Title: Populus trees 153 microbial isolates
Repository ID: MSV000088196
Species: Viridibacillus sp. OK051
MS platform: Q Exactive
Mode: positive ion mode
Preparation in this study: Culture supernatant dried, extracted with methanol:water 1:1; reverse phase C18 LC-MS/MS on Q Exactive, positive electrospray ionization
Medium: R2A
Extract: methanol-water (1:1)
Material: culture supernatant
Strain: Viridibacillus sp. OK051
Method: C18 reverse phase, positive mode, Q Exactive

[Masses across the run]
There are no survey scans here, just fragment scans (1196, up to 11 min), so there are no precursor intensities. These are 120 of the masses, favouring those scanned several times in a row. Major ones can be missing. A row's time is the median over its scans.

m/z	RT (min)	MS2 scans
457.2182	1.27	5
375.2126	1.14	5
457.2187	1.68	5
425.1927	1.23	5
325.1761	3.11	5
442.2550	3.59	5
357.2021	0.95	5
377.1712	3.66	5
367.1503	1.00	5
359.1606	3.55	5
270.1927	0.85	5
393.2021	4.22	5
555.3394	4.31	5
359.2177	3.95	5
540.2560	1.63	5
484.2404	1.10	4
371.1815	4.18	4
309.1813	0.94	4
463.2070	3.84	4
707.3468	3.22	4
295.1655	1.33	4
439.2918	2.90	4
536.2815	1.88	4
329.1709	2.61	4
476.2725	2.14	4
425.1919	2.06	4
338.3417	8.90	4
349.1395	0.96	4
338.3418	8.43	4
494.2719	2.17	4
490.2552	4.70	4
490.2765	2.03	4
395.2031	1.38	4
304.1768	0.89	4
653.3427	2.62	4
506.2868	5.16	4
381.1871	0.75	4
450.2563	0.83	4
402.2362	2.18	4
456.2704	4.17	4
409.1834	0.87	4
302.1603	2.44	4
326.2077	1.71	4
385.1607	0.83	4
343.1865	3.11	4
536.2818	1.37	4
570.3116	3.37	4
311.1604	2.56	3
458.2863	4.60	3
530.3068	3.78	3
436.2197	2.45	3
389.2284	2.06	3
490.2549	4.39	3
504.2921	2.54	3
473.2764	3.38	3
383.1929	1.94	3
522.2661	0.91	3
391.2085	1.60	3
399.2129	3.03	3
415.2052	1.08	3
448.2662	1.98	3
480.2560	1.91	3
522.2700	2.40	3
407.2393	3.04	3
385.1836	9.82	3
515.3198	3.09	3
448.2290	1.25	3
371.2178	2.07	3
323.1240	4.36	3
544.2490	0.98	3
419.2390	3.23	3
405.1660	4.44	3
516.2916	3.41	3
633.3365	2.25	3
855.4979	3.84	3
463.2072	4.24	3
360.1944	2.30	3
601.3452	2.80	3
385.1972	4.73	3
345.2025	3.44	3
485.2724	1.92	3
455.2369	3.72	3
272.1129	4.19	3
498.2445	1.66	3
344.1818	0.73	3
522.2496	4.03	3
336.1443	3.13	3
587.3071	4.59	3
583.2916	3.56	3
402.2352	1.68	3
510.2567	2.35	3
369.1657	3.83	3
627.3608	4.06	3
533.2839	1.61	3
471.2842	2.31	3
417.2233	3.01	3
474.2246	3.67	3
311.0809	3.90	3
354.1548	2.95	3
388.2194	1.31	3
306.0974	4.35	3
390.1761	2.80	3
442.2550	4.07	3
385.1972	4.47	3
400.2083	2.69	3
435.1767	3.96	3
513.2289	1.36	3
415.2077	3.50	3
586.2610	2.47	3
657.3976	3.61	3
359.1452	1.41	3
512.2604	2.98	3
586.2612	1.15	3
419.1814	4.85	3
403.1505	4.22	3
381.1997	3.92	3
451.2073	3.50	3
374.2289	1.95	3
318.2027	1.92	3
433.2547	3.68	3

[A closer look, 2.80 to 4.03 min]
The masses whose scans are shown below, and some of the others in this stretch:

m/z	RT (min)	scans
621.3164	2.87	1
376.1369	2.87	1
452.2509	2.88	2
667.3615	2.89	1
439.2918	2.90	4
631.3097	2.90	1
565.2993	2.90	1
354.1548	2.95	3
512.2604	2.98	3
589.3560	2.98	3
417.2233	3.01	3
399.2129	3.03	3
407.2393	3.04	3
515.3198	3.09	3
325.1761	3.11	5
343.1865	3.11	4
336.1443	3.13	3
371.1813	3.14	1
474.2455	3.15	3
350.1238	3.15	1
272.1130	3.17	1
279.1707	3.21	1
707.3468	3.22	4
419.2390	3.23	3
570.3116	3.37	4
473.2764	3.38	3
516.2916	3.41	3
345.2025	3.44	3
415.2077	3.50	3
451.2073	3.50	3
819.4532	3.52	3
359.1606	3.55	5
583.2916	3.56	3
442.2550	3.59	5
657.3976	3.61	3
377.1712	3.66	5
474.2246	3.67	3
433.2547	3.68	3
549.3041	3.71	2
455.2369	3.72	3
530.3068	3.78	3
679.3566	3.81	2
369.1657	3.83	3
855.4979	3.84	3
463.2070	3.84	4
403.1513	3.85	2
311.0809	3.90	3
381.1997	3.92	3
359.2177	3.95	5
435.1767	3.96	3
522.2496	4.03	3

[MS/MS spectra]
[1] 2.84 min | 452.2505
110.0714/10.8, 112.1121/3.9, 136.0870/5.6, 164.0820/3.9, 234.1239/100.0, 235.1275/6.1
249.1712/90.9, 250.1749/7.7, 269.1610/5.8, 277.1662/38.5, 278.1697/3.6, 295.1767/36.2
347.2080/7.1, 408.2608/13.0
Tentative composition C21H34N5O6+.
Peak assignments:
  408.2608 = C20H34N5O4+ (loss of CO2)
  347.2080 = C18H27N4O3+ (loss of C3H7NO3)
  295.1767 = C14H23N4O3+ (loss of C7H11NO3)
  277.1662 = C14H21N4O2+ (loss of C7H13NO4)
  269.1610 = C12H21N4O3+ (loss of C9H13NO3)
  249.1712 = C13H21N4O+
  234.1239 = C12H16N3O2+
  136.0870 = C7H10N3+
  110.0714 = C5H8N3+

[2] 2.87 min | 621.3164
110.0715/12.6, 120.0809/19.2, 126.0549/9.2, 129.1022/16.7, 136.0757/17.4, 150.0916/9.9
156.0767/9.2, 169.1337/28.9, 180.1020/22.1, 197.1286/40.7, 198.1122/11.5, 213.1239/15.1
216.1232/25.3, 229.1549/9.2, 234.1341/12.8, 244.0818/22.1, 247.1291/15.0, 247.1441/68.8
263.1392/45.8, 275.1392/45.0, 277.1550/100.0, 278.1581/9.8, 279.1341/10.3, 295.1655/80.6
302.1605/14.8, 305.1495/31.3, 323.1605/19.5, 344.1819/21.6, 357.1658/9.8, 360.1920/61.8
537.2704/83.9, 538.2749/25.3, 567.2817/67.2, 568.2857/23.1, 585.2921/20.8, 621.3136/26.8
Low-mass fragments fit 169.1337 C9H17N2O+, 156.0767 C6H10N3O2+, 150.0916 C9H12NO+, 136.0757 C8H10NO+, 126.0549 C6H8NO2+, 110.0715 C5H8N3+. No confident formula. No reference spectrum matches.

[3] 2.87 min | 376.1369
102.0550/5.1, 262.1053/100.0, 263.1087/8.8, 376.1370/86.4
Tentative composition C17H23NNaO7+.
Peak assignments:
  376.1370 = precursor
  262.1053 = C12H17NNaO4+ (loss of C5H6O3)
  102.0550 = C4H8NO2+

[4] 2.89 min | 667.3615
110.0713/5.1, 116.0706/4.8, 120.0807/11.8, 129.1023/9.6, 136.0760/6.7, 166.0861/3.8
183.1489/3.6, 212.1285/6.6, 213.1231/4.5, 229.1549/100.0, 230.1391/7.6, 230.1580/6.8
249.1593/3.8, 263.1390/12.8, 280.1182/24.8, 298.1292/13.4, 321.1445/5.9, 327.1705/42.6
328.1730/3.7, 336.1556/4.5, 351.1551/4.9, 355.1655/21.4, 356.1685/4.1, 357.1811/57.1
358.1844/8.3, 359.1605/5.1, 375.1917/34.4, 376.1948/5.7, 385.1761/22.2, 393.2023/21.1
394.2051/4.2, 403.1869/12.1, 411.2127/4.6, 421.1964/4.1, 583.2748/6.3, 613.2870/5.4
Low-mass fragments fit 136.0760 C8H10NO+, 110.0713 C5H8N3+. No confident formula. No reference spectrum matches.

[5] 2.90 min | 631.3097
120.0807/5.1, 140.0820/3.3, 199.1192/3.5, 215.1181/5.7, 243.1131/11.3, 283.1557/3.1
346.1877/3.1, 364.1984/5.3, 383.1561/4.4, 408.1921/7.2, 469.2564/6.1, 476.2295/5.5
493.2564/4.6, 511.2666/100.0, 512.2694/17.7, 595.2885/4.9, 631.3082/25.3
Tentative composition C30H43N6O9+.
Peak assignments:
  631.3082 = precursor
  595.2885 = C30H39N6O7+ (loss of 2 H2O)
  476.2295 = C25H34NO8+ (loss of C5H9N5O)
  469.2564 = C24H33N6O4+ (loss of C6H10O5)
  408.1921 = C23H26N3O4+
  383.1561 = C16H23N4O7+
  243.1131 = C14H15N2O2+
  215.1181 = C13H15N2O+

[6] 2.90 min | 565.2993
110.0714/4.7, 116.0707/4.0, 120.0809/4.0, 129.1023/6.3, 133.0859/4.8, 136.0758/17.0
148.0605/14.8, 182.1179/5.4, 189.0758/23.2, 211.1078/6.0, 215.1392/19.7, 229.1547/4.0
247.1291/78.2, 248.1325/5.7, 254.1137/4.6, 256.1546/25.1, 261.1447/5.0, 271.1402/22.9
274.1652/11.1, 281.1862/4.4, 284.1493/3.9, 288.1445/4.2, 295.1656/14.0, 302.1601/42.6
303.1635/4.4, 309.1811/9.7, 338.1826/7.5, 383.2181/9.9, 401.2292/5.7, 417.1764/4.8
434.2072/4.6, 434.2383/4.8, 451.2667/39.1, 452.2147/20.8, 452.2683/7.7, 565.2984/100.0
Likely formula C26H40N6O8 ([M+H]+, ion C26H41N6O8+).
Peak assignments:
  565.2984 = precursor
  452.2147 = C20H30N5O7+ (loss of C6H11NO)
  451.2667 = C21H35N6O5+ (loss of C5H6O3)
  434.2072 = C25H28N3O4+
  417.1764 = C20H25N4O6+ (loss of C6H16N2O2)
  338.1826 = C15H24N5O4+
  309.1811 = C16H25N2O4+
  302.1601 = C14H24NO6+
  295.1656 = C15H23N2O4+
  288.1445 = C13H22NO6+
  284.1493 = C14H22NO5+
  281.1862 = C15H25N2O3+
  274.1652 = C13H24NO5+
  271.1402 = C11H19N4O4+
  261.1447 = C11H21N2O5+
  256.1546 = C13H22NO4+
  254.1137 = C11H16N3O4+
  247.1291 = C10H19N2O5+
  229.1547 = C11H21N2O3+
  215.1392 = C10H19N2O3+
  211.1078 = C10H15N2O3+
  189.0758 = C8H13O5+
  182.1179 = C10H16NO2+
  148.0605 = C5H10NO4+
  136.0758 = C8H10NO+
  133.0859 = C6H13O3+
  116.0707 = C5H10NO2+
  110.0714 = C5H8N3+

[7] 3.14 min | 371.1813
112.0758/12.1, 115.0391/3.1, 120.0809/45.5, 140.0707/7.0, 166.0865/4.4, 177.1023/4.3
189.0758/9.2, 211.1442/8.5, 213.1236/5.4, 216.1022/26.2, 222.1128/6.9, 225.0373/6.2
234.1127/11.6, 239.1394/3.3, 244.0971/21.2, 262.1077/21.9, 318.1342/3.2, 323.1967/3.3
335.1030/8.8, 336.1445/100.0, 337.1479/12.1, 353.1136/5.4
Likely formula C17H23NO7 ([M+NH4]+, ion C17H27N2O7+).
Peak assignments:
  336.1445 = C17H22NO6+ (loss of H2O + NH3)
  262.1077 = C14H16NO4+
  244.0971 = C14H14NO3+
  234.1127 = C13H16NO3+ (loss of C4H11NO4)
  222.1128 = C12H16NO3+ (loss of C5H11NO4)
  213.1236 = C10H17N2O3+ (loss of C7H10O4)
  211.1442 = C11H19N2O2+ (loss of C6H8O5)
  189.0758 = C8H13O5+ (loss of C9H14N2O2)
  177.1023 = C10H13N2O+ (loss of C7H14O6)
  166.0865 = C9H12NO2+
  140.0707 = C7H10NO2+
  112.0758 = C6H10NO+

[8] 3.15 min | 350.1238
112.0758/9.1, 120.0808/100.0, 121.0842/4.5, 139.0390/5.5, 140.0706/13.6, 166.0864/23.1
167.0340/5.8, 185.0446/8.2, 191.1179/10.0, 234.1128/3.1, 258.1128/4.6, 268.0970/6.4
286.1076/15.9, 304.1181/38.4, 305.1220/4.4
Likely formula C17H19NO7 ([M+H]+, ion C17H20NO7+).
Peak assignments:
  304.1181 = C16H18NO5+ (loss of CH2O2)
  286.1076 = C16H16NO4+ (loss of CH2O2 + H2O)
  268.0970 = C16H14NO3+
  258.1128 = C15H16NO3+ (loss of C2H4O4)
  185.0446 = C8H9O5+ (loss of C9H11NO2)
  167.0340 = C8H7O4+ (loss of C9H13NO3)
  166.0864 = C9H12NO2+ (loss of C8H8O5)
  140.0706 = C7H10NO2+
  139.0390 = C7H7O3+
  112.0758 = C6H10NO+

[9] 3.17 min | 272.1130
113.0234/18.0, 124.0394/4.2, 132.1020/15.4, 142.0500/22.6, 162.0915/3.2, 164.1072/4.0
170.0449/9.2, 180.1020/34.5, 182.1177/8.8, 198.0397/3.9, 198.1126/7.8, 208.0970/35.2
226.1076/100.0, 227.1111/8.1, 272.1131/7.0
Likely formula C12H17NO6 ([M+H]+, ion C12H18NO6+).
Peak assignments:
  272.1131 = precursor
  226.1076 = C11H16NO4+ (loss of CH2O2)
  208.0970 = C11H14NO3+ (loss of CH2O2 + H2O)
  198.1126 = C10H16NO3+ (loss of C2H2O3)
  182.1177 = C10H16NO2+ (loss of C2H2O4)
  180.1020 = C10H14NO2+ (loss of C2H4O4)
  170.0449 = C7H8NO4+ (loss of C5H10O2)
  164.1072 = C10H14NO+ (loss of C2H4O5)
  142.0500 = C6H8NO3+ (loss of C6H10O3)
  132.1020 = C6H14NO2+ (loss of C6H4O4)
  124.0394 = C6H6NO2+ (loss of C6H12O4)
  113.0234 = C5H5O3+ (loss of C7H13NO3)

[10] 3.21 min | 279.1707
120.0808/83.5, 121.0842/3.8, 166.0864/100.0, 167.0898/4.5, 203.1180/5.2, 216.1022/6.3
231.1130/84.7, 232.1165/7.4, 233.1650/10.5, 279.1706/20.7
Composition C15H23N2O3+; not identified further.
Peak assignments:
  279.1706 = precursor
  233.1650 = C14H21N2O+ (loss of CH2O2)
  231.1130 = C13H15N2O2+
  216.1022 = C13H14NO2+
  203.1180 = C12H15N2O+ (loss of C3H8O2)
  166.0864 = C9H12NO2+ (loss of C6H11NO)

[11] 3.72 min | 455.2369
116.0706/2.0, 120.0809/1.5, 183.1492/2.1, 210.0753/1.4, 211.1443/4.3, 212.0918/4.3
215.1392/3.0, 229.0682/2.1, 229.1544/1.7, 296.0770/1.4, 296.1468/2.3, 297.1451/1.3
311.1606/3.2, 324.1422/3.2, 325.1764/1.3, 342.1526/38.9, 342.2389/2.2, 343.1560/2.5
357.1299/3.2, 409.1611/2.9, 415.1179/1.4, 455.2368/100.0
Likely formula C20H36N2O8 ([M+Na]+, ion C20H36N2NaO8+). Likely class: Carboxylic acids and derivatives. Another ion of the same compound would help confirm this.
Peak assignments:
  455.2368 = precursor
  342.1526 = C14H25NNaO7+ (loss of C6H11NO)
  324.1422 = C14H23NNaO6+ (loss of C6H13NO2)
  311.1606 = C15H23N2O5+
  296.1468 = C13H23NNaO5+ (loss of C7H13NO3)
  229.1544 = C11H21N2O3+
  229.0682 = C8H14NaO6+
  215.1392 = C10H19N2O3+
  212.0918 = C10H14NO4+
  211.1443 = C11H19N2O2+
  183.1492 = C10H19N2O+
  116.0706 = C5H10NO2+

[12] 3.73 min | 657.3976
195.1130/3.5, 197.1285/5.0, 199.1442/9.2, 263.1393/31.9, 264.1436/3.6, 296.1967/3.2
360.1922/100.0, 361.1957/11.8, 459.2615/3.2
Likely CC(C)C(N)C(=O)NC(C(=O)NC(C(=O)N1CCCC1C(=O)N1CCCC1C(=O)NC(Cc1ccccc1)C(=O)O)C(C)C)C(C)C or a close isomer (C34H52N6O7, [M+H]+).
Peak assignments:
  360.1922 = C19H26N3O4+
  263.1393 = C14H19N2O3+
  199.1442 = C10H19N2O2+
  197.1285 = C10H17N2O2+

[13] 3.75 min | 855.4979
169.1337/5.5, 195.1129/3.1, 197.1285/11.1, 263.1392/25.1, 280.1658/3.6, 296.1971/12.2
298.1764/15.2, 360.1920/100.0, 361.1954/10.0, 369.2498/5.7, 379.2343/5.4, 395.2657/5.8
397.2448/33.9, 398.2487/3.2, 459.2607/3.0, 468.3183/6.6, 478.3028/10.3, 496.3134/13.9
[M+H]+ of C43H66N8O10; a weak lead is CC(C)C(NC(=O)C(NC(=O)C1CCCN1C(=O)C(N)C(C)O)C(C)C)C(=O)NC(C(=O)N1CCCC1C(=O)N1CCCC1C(=O)NC(Cc1ccccc1)C(=O)O)C(C)C or something close to it. Likely class: Polypeptides.
Peak assignments:
  298.1764 = C14H24N3O4+
  296.1971 = C15H26N3O3+
  263.1392 = C14H19N2O3+
  197.1285 = C10H17N2O2+
  169.1337 = C9H17N2O+

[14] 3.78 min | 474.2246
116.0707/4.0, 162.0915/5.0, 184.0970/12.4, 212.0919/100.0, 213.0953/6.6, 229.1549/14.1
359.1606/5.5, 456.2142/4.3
Candidate ion formulas, none certain: C24H32N3O7+ 0.29. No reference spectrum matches.

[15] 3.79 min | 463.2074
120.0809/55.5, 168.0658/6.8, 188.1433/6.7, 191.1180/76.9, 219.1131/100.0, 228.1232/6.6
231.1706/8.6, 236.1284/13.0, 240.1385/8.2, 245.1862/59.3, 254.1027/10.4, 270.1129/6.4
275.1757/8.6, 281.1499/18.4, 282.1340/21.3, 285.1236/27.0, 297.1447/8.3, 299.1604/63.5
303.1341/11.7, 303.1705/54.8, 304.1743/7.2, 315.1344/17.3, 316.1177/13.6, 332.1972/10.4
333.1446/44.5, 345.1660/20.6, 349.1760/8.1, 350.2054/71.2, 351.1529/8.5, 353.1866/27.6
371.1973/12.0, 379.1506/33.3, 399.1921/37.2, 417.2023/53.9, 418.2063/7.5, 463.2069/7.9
Tentative composition C23H31N2O8+.
Peak assignments:
  463.2069 = precursor
  417.2023 = C22H29N2O6+ (loss of CH2O2)
  399.1921 = C22H27N2O5+ (loss of CH2O2 + H2O)
  379.1506 = C18H23N2O7+ (loss of C5H8O)
  371.1973 = C21H27N2O4+ (loss of C2H4O4)
  353.1866 = C21H25N2O3+ (loss of C2H6O5)
  349.1760 = C18H25N2O5+ (loss of C5H6O3)
  345.1660 = C15H25N2O7+ (loss of C8H6O)
  333.1446 = C17H21N2O5+ (loss of C6H10O3)
  332.1972 = C20H28O4+•
  316.1177 = C17H18NO5+ (loss of C6H13NO3)
  315.1344 = C17H19N2O4+ (loss of C6H12O4)
  303.1705 = C17H23N2O3+ (loss of C6H8O5)
  303.1341 = C16H19N2O4+ (loss of C7H12O4)
  299.1604 = C14H23N2O5+ (loss of C9H8O3)
  297.1447 = C14H21N2O5+ (loss of C9H10O3)
  285.1236 = C16H17N2O3+ (loss of C7H14O5)
  282.1340 = C14H20NO5+ (loss of C9H11NO3)
  281.1499 = C14H21N2O4+ (loss of C9H10O4)
  275.1757 = C16H23N2O2+ (loss of C7H8O6)
  270.1129 = C16H16NO3+ (loss of C7H15NO5)
  254.1027 = C12H16NO5+
  245.1862 = C12H25N2O3+
  240.1385 = C16H18NO+
  236.1284 = C13H18NO3+
  231.1706 = C11H23N2O3+
  228.1232 = C11H18NO4+
  219.1131 = C12H15N2O2+
  191.1180 = C11H15N2O+
  188.1433 = C13H18N+
  168.0658 = C8H10NO3+

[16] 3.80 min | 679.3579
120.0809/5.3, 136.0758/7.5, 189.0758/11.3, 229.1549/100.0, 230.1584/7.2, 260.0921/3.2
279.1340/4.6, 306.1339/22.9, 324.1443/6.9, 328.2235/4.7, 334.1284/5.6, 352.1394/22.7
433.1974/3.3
Low-mass fragments fit 136.0758 C8H10NO+. No confident formula. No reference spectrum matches.

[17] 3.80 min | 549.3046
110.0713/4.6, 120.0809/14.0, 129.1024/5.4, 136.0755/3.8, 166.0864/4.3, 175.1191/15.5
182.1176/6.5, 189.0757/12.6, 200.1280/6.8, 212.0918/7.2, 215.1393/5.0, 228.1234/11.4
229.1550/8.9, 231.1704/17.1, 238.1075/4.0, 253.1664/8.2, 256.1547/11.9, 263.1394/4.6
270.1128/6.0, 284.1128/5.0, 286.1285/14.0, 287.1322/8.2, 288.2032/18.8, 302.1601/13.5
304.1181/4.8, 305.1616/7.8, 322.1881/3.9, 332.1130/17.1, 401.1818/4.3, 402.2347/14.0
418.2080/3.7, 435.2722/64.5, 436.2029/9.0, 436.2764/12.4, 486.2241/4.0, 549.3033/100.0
Likely formula C26H40N6O7 ([M+H]+, ion C26H41N6O7+).
Peak assignments:
  549.3033 = precursor
  435.2722 = C21H35N6O4+ (loss of C5H6O3)
  418.2080 = C20H28N5O5+ (loss of C6H13NO2)
  402.2347 = C17H32N5O6+ (loss of C9H9NO)
  401.1818 = C20H25N4O5+ (loss of C6H16N2O2)
  332.1130 = C17H18NO6+
  322.1881 = C15H24N5O3+
  305.1616 = C15H21N4O3+
  304.1181 = C16H18NO5+
  302.1601 = C14H24NO6+
  288.2032 = C12H26N5O3+
  287.1322 = C6H19N6O7+
  286.1285 = C13H20NO6+
  284.1128 = C13H18NO6+
  270.1128 = C16H16NO3+
  263.1394 = C14H19N2O3+
  256.1547 = C13H22NO4+
  253.1664 = C12H21N4O2+
  238.1075 = C12H16NO4+
  231.1704 = C11H23N2O3+
  229.1550 = C11H21N2O3+
  228.1234 = C11H18NO4+
  215.1393 = C10H19N2O3+
  212.0918 = C10H14NO4+
  200.1280 = C10H18NO3+
  189.0757 = C8H13O5+
  182.1176 = C10H16NO2+
  175.1191 = C6H15N4O2+
  166.0864 = C9H12NO2+
  136.0755 = C8H10NO+
  110.0713 = C5H8N3+

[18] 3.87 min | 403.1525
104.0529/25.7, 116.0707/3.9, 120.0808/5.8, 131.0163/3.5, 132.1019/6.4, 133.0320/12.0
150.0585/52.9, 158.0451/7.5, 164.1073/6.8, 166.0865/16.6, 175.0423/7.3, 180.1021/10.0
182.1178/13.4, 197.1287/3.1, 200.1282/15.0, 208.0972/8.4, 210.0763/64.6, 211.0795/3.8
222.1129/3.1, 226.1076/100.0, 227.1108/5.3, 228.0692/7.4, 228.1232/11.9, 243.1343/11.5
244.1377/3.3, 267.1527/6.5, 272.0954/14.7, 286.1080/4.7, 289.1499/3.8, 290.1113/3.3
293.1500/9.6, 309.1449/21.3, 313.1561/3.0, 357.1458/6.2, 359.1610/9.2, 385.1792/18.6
Low-mass fragments fit 164.1073 C10H14NO+, 158.0451 C6H8NO4+, 132.1019 C6H14NO2+. Candidate ion formulas, none certain: C17H27N2O7S+ 0.29. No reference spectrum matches.

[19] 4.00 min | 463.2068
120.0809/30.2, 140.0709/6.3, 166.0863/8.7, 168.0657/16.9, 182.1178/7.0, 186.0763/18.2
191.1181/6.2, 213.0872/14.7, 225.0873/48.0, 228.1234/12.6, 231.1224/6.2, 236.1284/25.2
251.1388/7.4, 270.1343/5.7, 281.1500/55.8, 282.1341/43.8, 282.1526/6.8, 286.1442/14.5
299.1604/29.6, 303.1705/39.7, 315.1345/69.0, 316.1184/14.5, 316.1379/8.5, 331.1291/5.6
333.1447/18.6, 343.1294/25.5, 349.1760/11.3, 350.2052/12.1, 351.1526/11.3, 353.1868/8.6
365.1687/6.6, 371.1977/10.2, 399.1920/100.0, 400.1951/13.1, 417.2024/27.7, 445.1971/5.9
Likely formula C23H30N2O8 ([M+H]+, ion C23H31N2O8+).
Peak assignments:
  445.1971 = C23H29N2O7+ (loss of H2O)
  417.2024 = C22H29N2O6+ (loss of CH2O2)
  399.1920 = C22H27N2O5+ (loss of CH2O2 + H2O)
  371.1977 = C21H27N2O4+ (loss of C2H4O4)
  353.1868 = C21H25N2O3+ (loss of C2H6O5)
  349.1760 = C18H25N2O5+ (loss of C5H6O3)
  343.1294 = C18H19N2O5+ (loss of C5H12O3)
  333.1447 = C17H21N2O5+ (loss of C6H10O3)
  331.1291 = C17H19N2O5+ (loss of C6H12O3)
  316.1184 = C17H18NO5+ (loss of C6H13NO3)
  315.1345 = C17H19N2O4+ (loss of C6H12O4)
  303.1705 = C17H23N2O3+ (loss of C6H8O5)
  299.1604 = C14H23N2O5+ (loss of C9H8O3)
  286.1442 = C17H20NO3+ (loss of C6H11NO5)
  282.1341 = C14H20NO5+ (loss of C9H11NO3)
  281.1500 = C14H21N2O4+ (loss of C9H10O4)
  270.1343 = C13H20NO5+ (loss of C10H11NO3)
  251.1388 = C13H19N2O3+
  236.1284 = C13H18NO3+
  231.1224 = C11H19O5+
  228.1234 = C11H18NO4+
  225.0873 = C10H13N2O4+
  213.0872 = C9H13N2O4+
  191.1181 = C11H15N2O+
  186.0763 = C8H12NO4+
  182.1178 = C10H16NO2+
  168.0657 = C8H10NO3+
  166.0863 = C9H12NO2+
  140.0709 = C7H10NO2+

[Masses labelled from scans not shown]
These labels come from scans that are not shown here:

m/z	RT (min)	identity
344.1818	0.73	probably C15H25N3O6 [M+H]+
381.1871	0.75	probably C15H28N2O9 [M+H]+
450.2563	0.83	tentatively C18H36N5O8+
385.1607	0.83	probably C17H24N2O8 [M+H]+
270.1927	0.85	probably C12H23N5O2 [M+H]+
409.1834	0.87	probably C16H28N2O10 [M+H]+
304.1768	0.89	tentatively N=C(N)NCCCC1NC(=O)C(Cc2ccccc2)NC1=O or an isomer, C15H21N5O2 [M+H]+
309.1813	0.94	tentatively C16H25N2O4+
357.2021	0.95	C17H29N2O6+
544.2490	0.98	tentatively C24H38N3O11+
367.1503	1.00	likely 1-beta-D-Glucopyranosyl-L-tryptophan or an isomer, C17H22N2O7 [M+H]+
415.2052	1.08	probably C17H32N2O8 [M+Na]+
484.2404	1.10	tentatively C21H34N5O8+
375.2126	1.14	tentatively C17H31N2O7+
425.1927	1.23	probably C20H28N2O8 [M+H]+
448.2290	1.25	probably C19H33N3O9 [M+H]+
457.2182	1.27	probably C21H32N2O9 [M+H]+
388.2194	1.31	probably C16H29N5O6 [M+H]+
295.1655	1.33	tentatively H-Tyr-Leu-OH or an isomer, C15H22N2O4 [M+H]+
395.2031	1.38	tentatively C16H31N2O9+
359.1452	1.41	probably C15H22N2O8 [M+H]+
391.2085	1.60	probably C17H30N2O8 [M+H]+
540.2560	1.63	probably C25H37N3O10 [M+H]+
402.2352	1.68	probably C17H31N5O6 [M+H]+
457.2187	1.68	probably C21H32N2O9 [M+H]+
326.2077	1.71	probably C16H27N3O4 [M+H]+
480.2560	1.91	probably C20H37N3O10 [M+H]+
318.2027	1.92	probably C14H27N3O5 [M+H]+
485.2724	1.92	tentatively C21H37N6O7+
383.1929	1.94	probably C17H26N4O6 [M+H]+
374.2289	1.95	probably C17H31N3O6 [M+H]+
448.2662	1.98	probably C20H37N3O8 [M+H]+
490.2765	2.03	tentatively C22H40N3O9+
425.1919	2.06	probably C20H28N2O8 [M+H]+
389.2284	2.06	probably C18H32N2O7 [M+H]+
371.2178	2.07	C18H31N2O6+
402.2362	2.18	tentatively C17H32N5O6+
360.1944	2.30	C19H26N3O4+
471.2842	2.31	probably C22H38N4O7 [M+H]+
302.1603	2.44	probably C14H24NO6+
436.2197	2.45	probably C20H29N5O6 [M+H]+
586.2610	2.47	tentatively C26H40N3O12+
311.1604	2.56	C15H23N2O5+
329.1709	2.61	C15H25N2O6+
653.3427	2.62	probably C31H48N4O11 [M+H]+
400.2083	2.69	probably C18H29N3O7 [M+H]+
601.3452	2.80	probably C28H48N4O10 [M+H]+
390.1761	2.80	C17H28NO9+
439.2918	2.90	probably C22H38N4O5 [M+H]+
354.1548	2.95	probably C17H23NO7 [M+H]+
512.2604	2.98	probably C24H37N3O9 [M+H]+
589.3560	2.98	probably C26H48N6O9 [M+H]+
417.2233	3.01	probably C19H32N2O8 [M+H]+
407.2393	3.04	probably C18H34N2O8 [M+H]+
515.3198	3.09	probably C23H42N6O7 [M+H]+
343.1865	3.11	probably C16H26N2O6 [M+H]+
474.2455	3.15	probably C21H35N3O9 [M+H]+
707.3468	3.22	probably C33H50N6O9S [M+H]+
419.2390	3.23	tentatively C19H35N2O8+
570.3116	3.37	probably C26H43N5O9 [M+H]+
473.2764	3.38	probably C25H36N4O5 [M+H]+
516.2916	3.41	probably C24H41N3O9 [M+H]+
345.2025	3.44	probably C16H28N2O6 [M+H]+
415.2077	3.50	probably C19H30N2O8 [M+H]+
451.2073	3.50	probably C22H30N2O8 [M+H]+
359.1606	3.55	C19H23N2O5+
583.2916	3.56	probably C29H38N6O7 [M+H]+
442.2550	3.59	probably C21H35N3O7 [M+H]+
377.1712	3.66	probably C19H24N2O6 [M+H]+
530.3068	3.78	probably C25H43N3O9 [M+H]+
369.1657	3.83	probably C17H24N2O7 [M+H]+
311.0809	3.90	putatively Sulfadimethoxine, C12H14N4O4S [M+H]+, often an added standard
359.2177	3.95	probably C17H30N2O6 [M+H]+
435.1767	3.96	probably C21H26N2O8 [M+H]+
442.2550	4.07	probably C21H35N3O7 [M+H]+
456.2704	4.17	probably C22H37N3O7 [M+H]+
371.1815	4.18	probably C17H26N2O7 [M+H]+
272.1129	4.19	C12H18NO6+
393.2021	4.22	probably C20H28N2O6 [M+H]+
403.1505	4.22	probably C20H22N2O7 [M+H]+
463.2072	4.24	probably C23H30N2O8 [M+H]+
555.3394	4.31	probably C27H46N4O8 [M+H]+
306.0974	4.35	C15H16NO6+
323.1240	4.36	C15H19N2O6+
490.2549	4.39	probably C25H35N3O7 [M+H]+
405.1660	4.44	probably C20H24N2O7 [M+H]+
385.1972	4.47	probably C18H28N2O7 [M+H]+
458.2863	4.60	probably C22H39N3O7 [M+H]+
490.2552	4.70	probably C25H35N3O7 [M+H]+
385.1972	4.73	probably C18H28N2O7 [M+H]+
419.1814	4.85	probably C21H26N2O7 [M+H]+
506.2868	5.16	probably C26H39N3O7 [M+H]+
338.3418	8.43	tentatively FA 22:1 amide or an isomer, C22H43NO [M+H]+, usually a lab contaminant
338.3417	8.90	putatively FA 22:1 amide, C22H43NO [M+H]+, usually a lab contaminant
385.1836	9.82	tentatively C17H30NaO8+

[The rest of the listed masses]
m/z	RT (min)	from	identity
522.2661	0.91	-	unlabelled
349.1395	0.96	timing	probably [M+H-H2O]+ of the molecule that gives 367.1503 (likely 1-beta-D-Glucopyranosyl-L-tryptophan or an isomer)
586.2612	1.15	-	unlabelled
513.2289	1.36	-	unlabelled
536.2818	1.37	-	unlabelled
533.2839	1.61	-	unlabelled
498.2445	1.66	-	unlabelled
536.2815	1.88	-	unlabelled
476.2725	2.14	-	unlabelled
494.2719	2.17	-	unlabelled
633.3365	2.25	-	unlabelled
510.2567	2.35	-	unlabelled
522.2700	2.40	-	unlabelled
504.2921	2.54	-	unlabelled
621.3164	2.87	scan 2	unlabelled
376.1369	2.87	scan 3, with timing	probably [M+Na]+ of the molecule that gives 354.1548 (C17H23NO7)
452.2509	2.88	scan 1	tentatively C21H34N5O6+
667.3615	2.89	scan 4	unlabelled
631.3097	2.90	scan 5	tentatively C30H43N6O9+
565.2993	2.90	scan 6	probably C26H40N6O8 [M+H]+
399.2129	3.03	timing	probably [M+H-H2O]+ of the molecule that gives 417.2233 (C19H32N2O8)
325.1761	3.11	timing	probably [M+H-H2O]+ of the molecule that gives 343.1865 (C16H26N2O6)
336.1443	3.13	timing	probably [M+H-H2O]+ of the molecule that gives 371.1813 (C17H23NO7)
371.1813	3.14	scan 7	probably C17H23NO7 [M+NH4]+
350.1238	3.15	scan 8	probably C17H19NO7 [M+H]+
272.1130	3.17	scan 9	probably C12H17NO6 [M+H]+
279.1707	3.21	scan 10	C15H23N2O3+
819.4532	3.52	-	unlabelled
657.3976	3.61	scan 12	likely CC(C)C(N)C(=O)NC(C(=O)NC(C(=O)N1CCCC1C(=O)N1CCCC1C(=O)NC(Cc1ccccc1)C(=O)O)C(C)C)C(C)C or an isomer, C34H52N6O7 [M+H]+
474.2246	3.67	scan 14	unlabelled
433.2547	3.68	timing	probably [M+H]+ of the molecule that gives 455.2369 (C20H36N2O8)
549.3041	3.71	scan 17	probably C26H40N6O7 [M+H]+
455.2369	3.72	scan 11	probably C20H36N2O8 [M+Na]+
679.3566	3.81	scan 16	unlabelled
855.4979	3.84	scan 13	tentatively CC(C)C(NC(=O)C(NC(=O)C1CCCN1C(=O)C(N)C(C)O)C(C)C)C(=O)NC(C(=O)N1CCCC1C(=O)N1CCCC1C(=O)NC(Cc1ccccc1)C(=O)O)C(C)C or an isomer, C43H66N8O10 [M+H]+
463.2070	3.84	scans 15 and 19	probably C23H30N2O8 [M+H]+
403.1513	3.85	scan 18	unlabelled
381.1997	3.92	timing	probably [M+Na]+ of the molecule that gives 359.2177 (C17H30N2O6)
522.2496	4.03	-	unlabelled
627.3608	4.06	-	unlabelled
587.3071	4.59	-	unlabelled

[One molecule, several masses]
- At 1.00 min, 2 masses probably come from one molecule, likely 1-beta-D-Glucopyranosyl-L-tryptophan or an isomer (C17H22N2O7): 367.1503 [M+H]+ and 349.1395 [M+H-H2O]+.
- At 2.95 min, 2 masses probably come from one molecule, C17H23NO7: 354.1548 [M+H]+ and 376.1369 [M+Na]+.
- At 3.01 min, 2 masses probably come from one molecule, C19H32N2O8: 417.2233 [M+H]+ and 399.2129 [M+H-H2O]+.
- At 3.11 min, 2 masses probably come from one molecule, C16H26N2O6: 343.1865 [M+H]+ and 325.1761 [M+H-H2O]+.
- At 3.14 min, 2 masses probably come from one molecule, C17H23NO7: 371.1813 [M+NH4]+ and 336.1443 [M+H-H2O]+.
- At 3.72 min, 2 masses probably come from one molecule, C20H36N2O8: 455.2369 [M+Na]+ and 433.2547 [M+H]+.
- At 3.95 min, 2 masses probably come from one molecule, C17H30N2O6: 359.2177 [M+H]+ and 381.1997 [M+Na]+.